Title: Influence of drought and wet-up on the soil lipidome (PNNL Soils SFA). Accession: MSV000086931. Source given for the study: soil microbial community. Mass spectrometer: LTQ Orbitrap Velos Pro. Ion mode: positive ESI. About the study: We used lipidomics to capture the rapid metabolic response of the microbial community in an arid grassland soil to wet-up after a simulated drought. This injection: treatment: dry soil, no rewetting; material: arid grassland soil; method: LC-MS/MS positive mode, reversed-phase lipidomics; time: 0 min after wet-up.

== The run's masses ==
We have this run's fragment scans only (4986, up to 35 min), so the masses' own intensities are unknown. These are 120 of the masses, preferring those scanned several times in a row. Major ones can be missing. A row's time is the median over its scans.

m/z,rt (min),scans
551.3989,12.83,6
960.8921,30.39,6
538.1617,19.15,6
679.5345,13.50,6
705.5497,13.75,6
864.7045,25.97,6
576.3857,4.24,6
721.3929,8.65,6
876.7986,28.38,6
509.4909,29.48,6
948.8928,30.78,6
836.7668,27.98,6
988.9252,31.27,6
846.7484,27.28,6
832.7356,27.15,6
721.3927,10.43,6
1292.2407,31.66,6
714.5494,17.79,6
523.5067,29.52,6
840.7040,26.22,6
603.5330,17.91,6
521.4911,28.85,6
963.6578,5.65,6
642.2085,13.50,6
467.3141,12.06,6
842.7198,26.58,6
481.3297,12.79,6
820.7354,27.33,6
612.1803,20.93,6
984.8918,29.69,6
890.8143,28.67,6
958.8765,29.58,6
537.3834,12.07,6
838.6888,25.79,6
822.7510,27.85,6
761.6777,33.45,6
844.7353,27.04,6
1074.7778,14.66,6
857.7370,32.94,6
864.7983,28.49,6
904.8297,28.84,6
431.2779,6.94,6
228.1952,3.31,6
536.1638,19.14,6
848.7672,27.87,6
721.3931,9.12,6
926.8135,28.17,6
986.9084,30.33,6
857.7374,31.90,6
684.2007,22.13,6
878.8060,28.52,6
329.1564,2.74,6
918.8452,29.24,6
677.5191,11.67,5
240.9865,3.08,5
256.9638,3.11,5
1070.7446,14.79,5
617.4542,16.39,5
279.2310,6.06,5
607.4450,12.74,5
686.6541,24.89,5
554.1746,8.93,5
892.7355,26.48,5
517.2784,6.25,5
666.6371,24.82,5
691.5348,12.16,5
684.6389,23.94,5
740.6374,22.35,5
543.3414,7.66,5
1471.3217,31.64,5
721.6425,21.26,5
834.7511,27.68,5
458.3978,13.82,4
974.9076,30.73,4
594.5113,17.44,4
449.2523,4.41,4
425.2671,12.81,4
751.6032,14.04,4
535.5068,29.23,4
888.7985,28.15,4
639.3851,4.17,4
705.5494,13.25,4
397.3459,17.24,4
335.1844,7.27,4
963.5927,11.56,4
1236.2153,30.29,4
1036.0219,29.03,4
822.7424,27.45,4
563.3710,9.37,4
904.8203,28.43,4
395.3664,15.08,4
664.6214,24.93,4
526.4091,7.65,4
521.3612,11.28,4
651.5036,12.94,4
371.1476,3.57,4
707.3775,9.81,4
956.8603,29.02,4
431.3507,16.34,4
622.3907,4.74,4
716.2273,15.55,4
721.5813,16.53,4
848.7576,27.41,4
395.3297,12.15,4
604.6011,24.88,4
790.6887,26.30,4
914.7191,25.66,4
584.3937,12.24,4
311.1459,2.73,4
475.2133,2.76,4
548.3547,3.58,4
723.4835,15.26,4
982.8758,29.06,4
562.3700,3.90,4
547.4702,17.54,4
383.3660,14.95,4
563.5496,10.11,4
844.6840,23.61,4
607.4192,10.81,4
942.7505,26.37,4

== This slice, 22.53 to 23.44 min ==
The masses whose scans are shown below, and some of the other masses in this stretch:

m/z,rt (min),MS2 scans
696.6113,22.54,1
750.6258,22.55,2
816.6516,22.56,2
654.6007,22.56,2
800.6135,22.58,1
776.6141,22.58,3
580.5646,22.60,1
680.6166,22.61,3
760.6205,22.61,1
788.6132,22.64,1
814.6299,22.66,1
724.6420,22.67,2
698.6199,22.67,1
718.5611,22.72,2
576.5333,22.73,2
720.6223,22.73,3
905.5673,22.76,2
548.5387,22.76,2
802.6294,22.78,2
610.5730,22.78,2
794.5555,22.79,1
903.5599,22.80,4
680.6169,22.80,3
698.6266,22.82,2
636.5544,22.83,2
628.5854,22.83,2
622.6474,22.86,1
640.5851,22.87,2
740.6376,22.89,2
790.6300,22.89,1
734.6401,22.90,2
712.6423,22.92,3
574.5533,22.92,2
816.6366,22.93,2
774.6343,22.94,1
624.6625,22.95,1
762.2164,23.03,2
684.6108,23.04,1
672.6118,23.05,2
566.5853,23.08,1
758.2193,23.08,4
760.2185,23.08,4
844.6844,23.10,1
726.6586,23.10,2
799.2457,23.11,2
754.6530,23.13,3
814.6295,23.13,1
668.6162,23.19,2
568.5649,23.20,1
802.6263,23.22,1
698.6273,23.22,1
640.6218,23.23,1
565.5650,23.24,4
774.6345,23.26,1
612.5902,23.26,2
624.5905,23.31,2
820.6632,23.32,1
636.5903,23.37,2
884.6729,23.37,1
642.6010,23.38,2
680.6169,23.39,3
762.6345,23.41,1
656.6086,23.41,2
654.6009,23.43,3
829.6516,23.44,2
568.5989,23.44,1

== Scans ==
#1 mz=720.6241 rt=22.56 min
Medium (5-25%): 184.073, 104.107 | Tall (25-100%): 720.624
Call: A weak lead: LPC O-33:0, C41H86NO6P, [M+H]+. Estimated probability 0.80.
Peaks: 104.107: C5H14NO+ | 184.073: C5H15NO4P+ | 720.624: C41H87NO6P+ precursor

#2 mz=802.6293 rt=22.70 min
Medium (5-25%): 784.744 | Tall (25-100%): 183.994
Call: A weak lead: PE 40:1, C45H88NO8P, [M+H]+. Estimated probability 0.70.

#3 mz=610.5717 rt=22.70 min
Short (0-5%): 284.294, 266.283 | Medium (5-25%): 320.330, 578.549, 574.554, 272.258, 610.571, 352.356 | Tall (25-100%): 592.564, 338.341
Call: Ion formula probably C38H76NO4+. Estimated probability 0.78.
Peaks: 266.283: C18H36N+ | 272.258: C16H34NO2+ | 284.294: C18H38NO+ | 320.330: C22H42N+ | 338.341: C22H44NO+ | 352.356: C23H46NO+ | 574.554: C38H72NO2+ (2 H2O lost) | 578.549: C37H72NO3+ (CH4O lost) | 592.564: C38H74NO3+ (H2O lost) | 610.571: C38H76NO4+ precursor

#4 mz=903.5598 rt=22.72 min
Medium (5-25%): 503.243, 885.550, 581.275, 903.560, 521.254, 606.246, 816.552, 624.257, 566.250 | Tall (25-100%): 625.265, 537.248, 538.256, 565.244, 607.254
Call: [M+H]+ of C55H74N4O7; a weak lead is C=Cc1c(C)c2cc3nc(c4c5nc(cc6[nH]c(cc1[nH]2)c(C)c6CC)C(C)=C5C(=O)OC4(O)C(=O)OC)C(CCC(=O)OCC=C(C)CCCC(C)CCCC(C)CCCC(C)C)C3C or something close to it. Estimated probability 0.63.
Peaks: 537.248: C32H33N4O4+ | 538.256: C34H36NO5+ | 565.244: C33H33N4O5+ | 566.250: C35H36NO6+ | 581.275: C34H37N4O5+ | 606.246: C37H36NO7+ | 607.254: C35H35N4O6+ | 625.265: C35H37N4O7+ | 885.550: C55H73N4O6+ (H2O lost) | 903.560: C55H75N4O7+ precursor

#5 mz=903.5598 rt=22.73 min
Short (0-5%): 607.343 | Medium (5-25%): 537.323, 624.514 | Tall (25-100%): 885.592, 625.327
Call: Ion formula probably C55H75N4O7+. This scan alone may not settle the call. Estimated probability 0.73.
Peaks: 624.514: C44H66NO+

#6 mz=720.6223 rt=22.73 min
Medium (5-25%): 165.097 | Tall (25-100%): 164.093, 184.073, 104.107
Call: Ion formula probably C41H87NO6P+. Estimated probability 0.81. Class: Glycerophospholipids.
Peaks: 104.107: C5H14NO+ | 184.073: C5H15NO4P+

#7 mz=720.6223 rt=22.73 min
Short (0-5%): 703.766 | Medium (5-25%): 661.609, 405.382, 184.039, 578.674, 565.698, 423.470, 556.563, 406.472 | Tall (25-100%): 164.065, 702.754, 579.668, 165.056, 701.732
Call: Ion formula probably C41H87NO6P+. This scan alone may not settle the call.

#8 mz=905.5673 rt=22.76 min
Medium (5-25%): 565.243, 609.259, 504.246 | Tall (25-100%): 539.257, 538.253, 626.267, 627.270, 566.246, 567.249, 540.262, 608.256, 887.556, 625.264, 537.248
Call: [M+H]+ of C55H74N4O7; a weak lead is C=Cc1c(C)c2cc3nc(c4c5nc(cc6[nH]c(cc1[nH]2)c(C)c6CC)C(C)=C5C(=O)OC4(O)C(=O)OC)C(CCC(=O)OCC=C(C)CCCC(C)CCCC(C)CCCC(C)C)C3C or something close to it. The selected precursor is its M+2 isotope peak. Estimated probability 0.56.

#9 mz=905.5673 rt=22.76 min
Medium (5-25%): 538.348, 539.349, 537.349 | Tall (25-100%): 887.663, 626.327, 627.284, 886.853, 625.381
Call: Ion formula probably C55H75N4O7+. The selected precursor is its M+2 isotope peak.

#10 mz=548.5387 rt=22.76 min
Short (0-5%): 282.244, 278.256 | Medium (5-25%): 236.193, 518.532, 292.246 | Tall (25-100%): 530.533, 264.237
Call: Ion formula probably C36H70NO2+. This scan alone may not settle the call.

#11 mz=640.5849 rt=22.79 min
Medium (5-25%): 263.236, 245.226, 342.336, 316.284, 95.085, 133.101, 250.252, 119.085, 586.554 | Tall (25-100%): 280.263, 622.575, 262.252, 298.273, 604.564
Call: A weak lead: Cer 39:1;O4, C39H77NO5, [M+H]+. Estimated probability 0.58.
Peaks: 95.085: C7H11+ | 119.085: C9H11+ | 133.101: C10H13+ | 245.226: C18H29+ | 250.252: C17H32N+ | 262.252: C18H32N+ | 263.236: C18H31O+ | 280.263: C18H34NO+ | 298.273: C18H36NO2+ | 316.284: C18H38NO3+ | 342.336: C21H44NO2+ | 586.554: C39H72NO2+ (3 H2O lost) | 604.564: C39H74NO3+ (2 H2O lost) | 622.575: C39H76NO4+ (H2O lost)

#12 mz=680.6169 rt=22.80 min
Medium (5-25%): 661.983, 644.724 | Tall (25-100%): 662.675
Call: Reads as inorganic or metal-containing ion. Estimated probability 0.80.

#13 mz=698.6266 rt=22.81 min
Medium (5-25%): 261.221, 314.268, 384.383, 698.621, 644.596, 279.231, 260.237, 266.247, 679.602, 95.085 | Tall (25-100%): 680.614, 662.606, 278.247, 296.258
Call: Likely formula C42H83NO6 ([M+H]+, ion C42H84NO6+). Estimated probability 0.99.
Peaks: 95.085: C7H11+ | 260.237: C18H30N+ | 261.221: C18H29O+ | 266.247: C17H32NO+ | 278.247: C18H32NO+ | 279.231: C18H31O2+ | 296.258: C18H34NO2+ | 314.268: C18H36NO3+ | 384.383: C24H50NO2+ | 644.596: C42H78NO3+ (3 H2O lost) | 662.606: C42H80NO4+ (2 H2O lost) | 680.614: C42H82NO5+ (H2O lost) | 698.621: C42H84NO6+ precursor

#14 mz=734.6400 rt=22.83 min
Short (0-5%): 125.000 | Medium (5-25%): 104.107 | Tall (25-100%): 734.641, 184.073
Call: A weak lead: PC O-34:0, C42H88NO6P, [M+H]+. Estimated probability 0.57.
Peaks: 104.107: C5H14NO+ | 125.000: C2H6O4P+ | 184.073: C5H15NO4P+ | 734.641: C42H89NO6P+ precursor

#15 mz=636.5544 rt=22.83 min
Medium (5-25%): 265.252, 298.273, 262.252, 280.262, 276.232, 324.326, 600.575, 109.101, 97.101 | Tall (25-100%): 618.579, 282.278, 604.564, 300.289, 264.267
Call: Ion formula C39H74NO5+; adduct and structure open. Estimated probability 0.99.
Peaks: 97.101: C7H13+ | 109.101: C8H13+ | 262.252: C18H32N+ | 264.267: C18H34N+ | 265.252: C18H33O+ | 276.232: C18H30NO+ | 280.262: C18H34NO+ | 282.278: C18H36NO+ | 298.273: C18H36NO2+ | 300.289: C18H38NO2+ | 324.326: C21H42NO+

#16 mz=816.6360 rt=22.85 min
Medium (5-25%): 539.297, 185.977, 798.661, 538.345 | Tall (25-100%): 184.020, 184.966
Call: Ion formula probably C46H89NO8P+. The selected precursor is its M+2 isotope peak.

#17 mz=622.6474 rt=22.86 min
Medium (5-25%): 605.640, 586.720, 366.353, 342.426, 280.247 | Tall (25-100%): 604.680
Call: Ion formula probably C41H84NO2+. This scan alone may not settle the call.

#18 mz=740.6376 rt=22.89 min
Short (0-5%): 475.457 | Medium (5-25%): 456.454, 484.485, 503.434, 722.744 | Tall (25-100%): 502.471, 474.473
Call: Ion formula C44H86NO7+; adduct and structure open. This scan alone may not settle the call. Estimated probability 0.98.
Peaks: 502.471: C34H62O2+•

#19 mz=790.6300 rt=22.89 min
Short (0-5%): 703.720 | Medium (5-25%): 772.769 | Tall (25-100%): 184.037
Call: Ion formula probably C44H89NO8P+. This scan alone may not settle the call. Estimated probability 0.84.
Peaks: 184.037: C4H11NO5P+

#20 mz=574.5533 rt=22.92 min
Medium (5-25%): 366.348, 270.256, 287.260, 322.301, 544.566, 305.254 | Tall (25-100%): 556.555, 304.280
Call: Ion formula C38H72NO2+; adduct and structure open. This scan alone may not settle the call. Some main peaks are unassigned, so the spectrum may be mixed.

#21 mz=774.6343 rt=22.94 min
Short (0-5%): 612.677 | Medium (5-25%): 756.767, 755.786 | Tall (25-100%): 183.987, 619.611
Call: Ion formula probably C44H89NO7P+.

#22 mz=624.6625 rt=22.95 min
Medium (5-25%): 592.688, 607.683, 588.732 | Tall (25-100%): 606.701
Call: Reads as inorganic or metal-containing ion. This scan alone may not settle the call. Estimated probability 0.78.

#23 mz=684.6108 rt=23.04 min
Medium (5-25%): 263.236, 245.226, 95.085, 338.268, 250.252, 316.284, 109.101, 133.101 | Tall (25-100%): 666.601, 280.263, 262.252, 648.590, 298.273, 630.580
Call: A weak lead: Cer 41:1;O5, C41H81NO6, [M+H]+. Estimated probability 0.86.
Peaks: 95.085: C7H11+ | 109.101: C8H13+ | 133.101: C10H13+ | 245.226: C18H29+ | 250.252: C17H32N+ | 262.252: C18H32N+ | 263.236: C18H31O+ | 280.263: C18H34NO+ | 298.273: C18H36NO2+ | 316.284: C18H38NO3+ | 338.268: C20H36NO3+ | 630.580: C41H76NO3+ (3 H2O lost) | 648.590: C41H78NO4+ (2 H2O lost) | 666.601: C41H80NO5+ (H2O lost)

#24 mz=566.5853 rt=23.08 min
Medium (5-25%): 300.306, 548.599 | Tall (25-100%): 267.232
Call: Ion formula probably C37H76NO2+. Estimated probability 0.83.
Peaks: 267.232: C17H31O2+

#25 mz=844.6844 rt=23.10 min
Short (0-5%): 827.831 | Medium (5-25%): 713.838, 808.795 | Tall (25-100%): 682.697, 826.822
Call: Ion formula probably C48H94NO10+. This scan alone may not settle the call.

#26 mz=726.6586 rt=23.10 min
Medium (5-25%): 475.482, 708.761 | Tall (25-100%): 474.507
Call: Ion formula C44H88NO6+; adduct and structure open. This scan alone may not settle the call.

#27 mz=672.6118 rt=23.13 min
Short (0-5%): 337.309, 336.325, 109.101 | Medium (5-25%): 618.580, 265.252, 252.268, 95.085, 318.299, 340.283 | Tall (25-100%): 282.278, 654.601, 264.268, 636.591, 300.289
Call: A weak lead: Cer 40:0;O5, C40H81NO6, [M+H]+. Estimated probability 0.68.
Peaks: 95.085: C7H11+ | 109.101: C8H13+ | 252.268: C17H34N+ | 264.268: C18H34N+ | 265.252: C18H33O+ | 282.278: C18H36NO+ | 300.289: C18H38NO2+ | 318.299: C18H40NO3+ | 336.325: C22H42NO+ | 337.309: C22H41O2+ | 340.283: C20H38NO3+ | 618.580: C40H76NO3+ (3 H2O lost) | 636.591: C40H78NO4+ (2 H2O lost) | 654.601: C40H80NO5+ (H2O lost)

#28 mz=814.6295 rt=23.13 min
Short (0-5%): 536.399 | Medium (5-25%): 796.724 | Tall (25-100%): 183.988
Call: Ion formula probably C46H89NO8P+. This scan alone may not settle the call.

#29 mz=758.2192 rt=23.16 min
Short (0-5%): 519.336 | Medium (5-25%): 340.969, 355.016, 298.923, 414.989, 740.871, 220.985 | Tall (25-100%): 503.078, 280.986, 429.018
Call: Reads as siloxane background ion. This scan alone may not settle the call. Estimated probability 0.93.

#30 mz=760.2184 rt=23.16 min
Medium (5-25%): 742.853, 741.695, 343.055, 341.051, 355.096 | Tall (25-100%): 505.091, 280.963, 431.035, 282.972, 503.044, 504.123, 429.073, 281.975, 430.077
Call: Reads as siloxane background ion. This scan alone may not settle the call. Estimated probability 0.93.

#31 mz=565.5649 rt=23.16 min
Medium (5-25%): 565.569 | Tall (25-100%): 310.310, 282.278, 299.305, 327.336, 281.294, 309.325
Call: [M+H]+ of C36H72N2O2; probably N-[2-(hexadecanoylamino)ethyl]octadecanamide, CCCCCCCCCCCCCCCCCC(=O)NCCNC(=O)CCCCCCCCCCCCCCC or a near isomer. Estimated probability 0.73.
Peaks: 281.294: C18H37N2+ | 282.278: C18H36NO+ | 299.305: C18H39N2O+ | 309.325: C20H41N2+ | 310.310: C20H40NO+ | 327.336: C20H43N2O+ | 565.569: C36H73N2O2+ precursor

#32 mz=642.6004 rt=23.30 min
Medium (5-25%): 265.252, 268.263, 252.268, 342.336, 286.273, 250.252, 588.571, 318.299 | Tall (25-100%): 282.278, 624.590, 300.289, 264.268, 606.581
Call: [M+H]+ of Cer 39:0;O4, C39H79NO5. Estimated probability 0.92.
Peaks: 250.252: C17H32N+ | 252.268: C17H34N+ | 264.268: C18H34N+ | 265.252: C18H33O+ | 268.263: C17H34NO+ | 282.278: C18H36NO+ | 286.273: C17H36NO2+ | 300.289: C18H38NO2+ | 318.299: C18H40NO3+ | 342.336: C21H44NO2+ | 588.571: C39H74NO2+ (3 H2O lost) | 606.581: C39H76NO3+ (2 H2O lost) | 624.590: C39H78NO4+ (H2O lost)

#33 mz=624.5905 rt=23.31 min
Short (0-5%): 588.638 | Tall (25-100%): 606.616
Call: Elutes with scan 32, and together they fit one molecule, C39H79NO5, as [M+H]+ there and [M+H-H2O]+ here. The ion is then C39H78NO4+.

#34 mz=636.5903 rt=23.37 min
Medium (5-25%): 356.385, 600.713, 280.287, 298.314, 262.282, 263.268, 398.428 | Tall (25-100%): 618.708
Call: Ion formula C40H78NO4+; adduct and structure open. This scan alone may not settle the call. Some main peaks are unassigned, so the spectrum may be mixed.

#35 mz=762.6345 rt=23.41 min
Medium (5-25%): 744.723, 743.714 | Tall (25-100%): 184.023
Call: Ion formula probably C43H89NO7P+. This scan alone may not settle the call.

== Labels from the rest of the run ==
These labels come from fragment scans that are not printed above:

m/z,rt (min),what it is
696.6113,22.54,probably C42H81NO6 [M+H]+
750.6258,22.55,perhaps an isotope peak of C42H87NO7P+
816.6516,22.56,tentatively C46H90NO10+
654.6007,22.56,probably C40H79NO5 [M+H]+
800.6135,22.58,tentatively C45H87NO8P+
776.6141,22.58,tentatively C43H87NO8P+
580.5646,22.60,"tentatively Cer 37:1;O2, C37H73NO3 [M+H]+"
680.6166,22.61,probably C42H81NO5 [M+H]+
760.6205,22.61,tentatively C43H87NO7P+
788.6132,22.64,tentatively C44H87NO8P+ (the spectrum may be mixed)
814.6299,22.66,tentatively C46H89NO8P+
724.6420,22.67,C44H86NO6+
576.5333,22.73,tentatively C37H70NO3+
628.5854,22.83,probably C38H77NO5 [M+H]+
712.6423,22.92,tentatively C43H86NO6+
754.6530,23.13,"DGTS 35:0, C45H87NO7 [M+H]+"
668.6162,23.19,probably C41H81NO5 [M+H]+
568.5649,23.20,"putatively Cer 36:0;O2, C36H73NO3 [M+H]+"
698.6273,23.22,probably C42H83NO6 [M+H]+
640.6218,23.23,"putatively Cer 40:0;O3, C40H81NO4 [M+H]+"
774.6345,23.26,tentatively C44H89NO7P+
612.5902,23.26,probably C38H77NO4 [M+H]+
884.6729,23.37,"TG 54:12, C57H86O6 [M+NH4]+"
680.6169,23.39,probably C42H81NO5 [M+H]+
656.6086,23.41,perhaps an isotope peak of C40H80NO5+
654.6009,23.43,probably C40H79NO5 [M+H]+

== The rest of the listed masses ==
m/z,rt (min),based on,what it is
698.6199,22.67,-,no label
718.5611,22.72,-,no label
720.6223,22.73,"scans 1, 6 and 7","tentatively LPC O-33:0, C41H86NO6P [M+H]+"
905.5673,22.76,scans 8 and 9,perhaps an isotope peak of C55H75N4O7+
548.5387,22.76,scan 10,tentatively C36H70NO2+
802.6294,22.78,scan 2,"tentatively PE 40:1, C45H88NO8P [M+H]+"
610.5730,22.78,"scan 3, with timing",probably [M+H-H2O]+ of the molecule that gives 628.5854 (C38H77NO5)
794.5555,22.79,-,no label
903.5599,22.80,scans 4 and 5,"tentatively C=Cc1c(C)c2cc3nc(c4c5nc(cc6[nH]c(cc1[nH]2)c(C)c6CC)C(C)=C5C(=O)OC4(O)C(=O)OC)C(CCC(=O)OCC=C(C)CCCC(C)CCCC(C)CCCC(C)C)C3C or an isomer, C55H74N4O7 [M+H]+"
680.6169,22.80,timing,probably [M+H-H2O]+ of the molecule that gives 698.6266 (C42H83NO6)
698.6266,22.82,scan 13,probably C42H83NO6 [M+H]+
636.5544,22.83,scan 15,C39H74NO5+
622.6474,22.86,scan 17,tentatively C41H84NO2+
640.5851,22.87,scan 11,"tentatively Cer 39:1;O4, C39H77NO5 [M+H]+"
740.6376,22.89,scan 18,probably C44H86NO7+
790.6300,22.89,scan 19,tentatively C44H89NO8P+
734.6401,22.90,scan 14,"tentatively PC O-34:0, C42H88NO6P [M+H]+"
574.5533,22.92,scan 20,probably C38H72NO2+ (the spectrum may be mixed)
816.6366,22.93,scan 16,perhaps an isotope peak of C46H89NO8P+
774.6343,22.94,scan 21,tentatively C44H89NO7P+
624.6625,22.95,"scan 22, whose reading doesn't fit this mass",no label
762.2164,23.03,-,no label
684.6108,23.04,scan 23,"tentatively Cer 41:1;O5, C41H81NO6 [M+H]+"
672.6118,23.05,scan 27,"tentatively Cer 40:0;O5, C40H81NO6 [M+H]+"
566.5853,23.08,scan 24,tentatively C37H76NO2+
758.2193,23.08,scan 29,probably a siloxane background ion
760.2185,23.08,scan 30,probably a siloxane background ion
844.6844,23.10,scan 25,tentatively C48H94NO10+
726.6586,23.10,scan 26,probably C44H88NO6+
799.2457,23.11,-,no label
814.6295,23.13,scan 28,tentatively C46H89NO8P+
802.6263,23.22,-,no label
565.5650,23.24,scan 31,"likely N-[2-(hexadecanoylamino)ethyl]octadecanamide or an isomer, C36H72N2O2 [M+H]+, usually a lab contaminant"
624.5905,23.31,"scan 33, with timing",probably [M+H-H2O]+ of the molecule that gives 642.6010 (Cer 39:0;O4)
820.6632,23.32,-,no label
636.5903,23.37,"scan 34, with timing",probably [M+H-H2O]+ of the molecule that gives 654.6009 (C40H79NO5)
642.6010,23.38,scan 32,"Cer 39:0;O4, C39H79NO5 [M+H]+"
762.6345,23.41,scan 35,tentatively C43H89NO7P+
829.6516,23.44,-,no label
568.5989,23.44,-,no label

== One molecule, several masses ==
- At 22.82 min, 2 masses probably come from one molecule, C42H83NO6: 698.6266 [M+H]+ and 680.6169 [M+H-H2O]+.
- At 22.83 min, 2 masses probably come from one molecule, C38H77NO5: 628.5854 [M+H]+ and 610.5730 [M+H-H2O]+.
- At 23.38 min, 2 masses probably come from one molecule, Cer 39:0;O4 (C39H79NO5): 642.6010 [M+H]+ and 624.5905 [M+H-H2O]+.
- At 23.43 min, 2 masses probably come from one molecule, C40H79NO5: 654.6009 [M+H]+ and 636.5903 [M+H-H2O]+.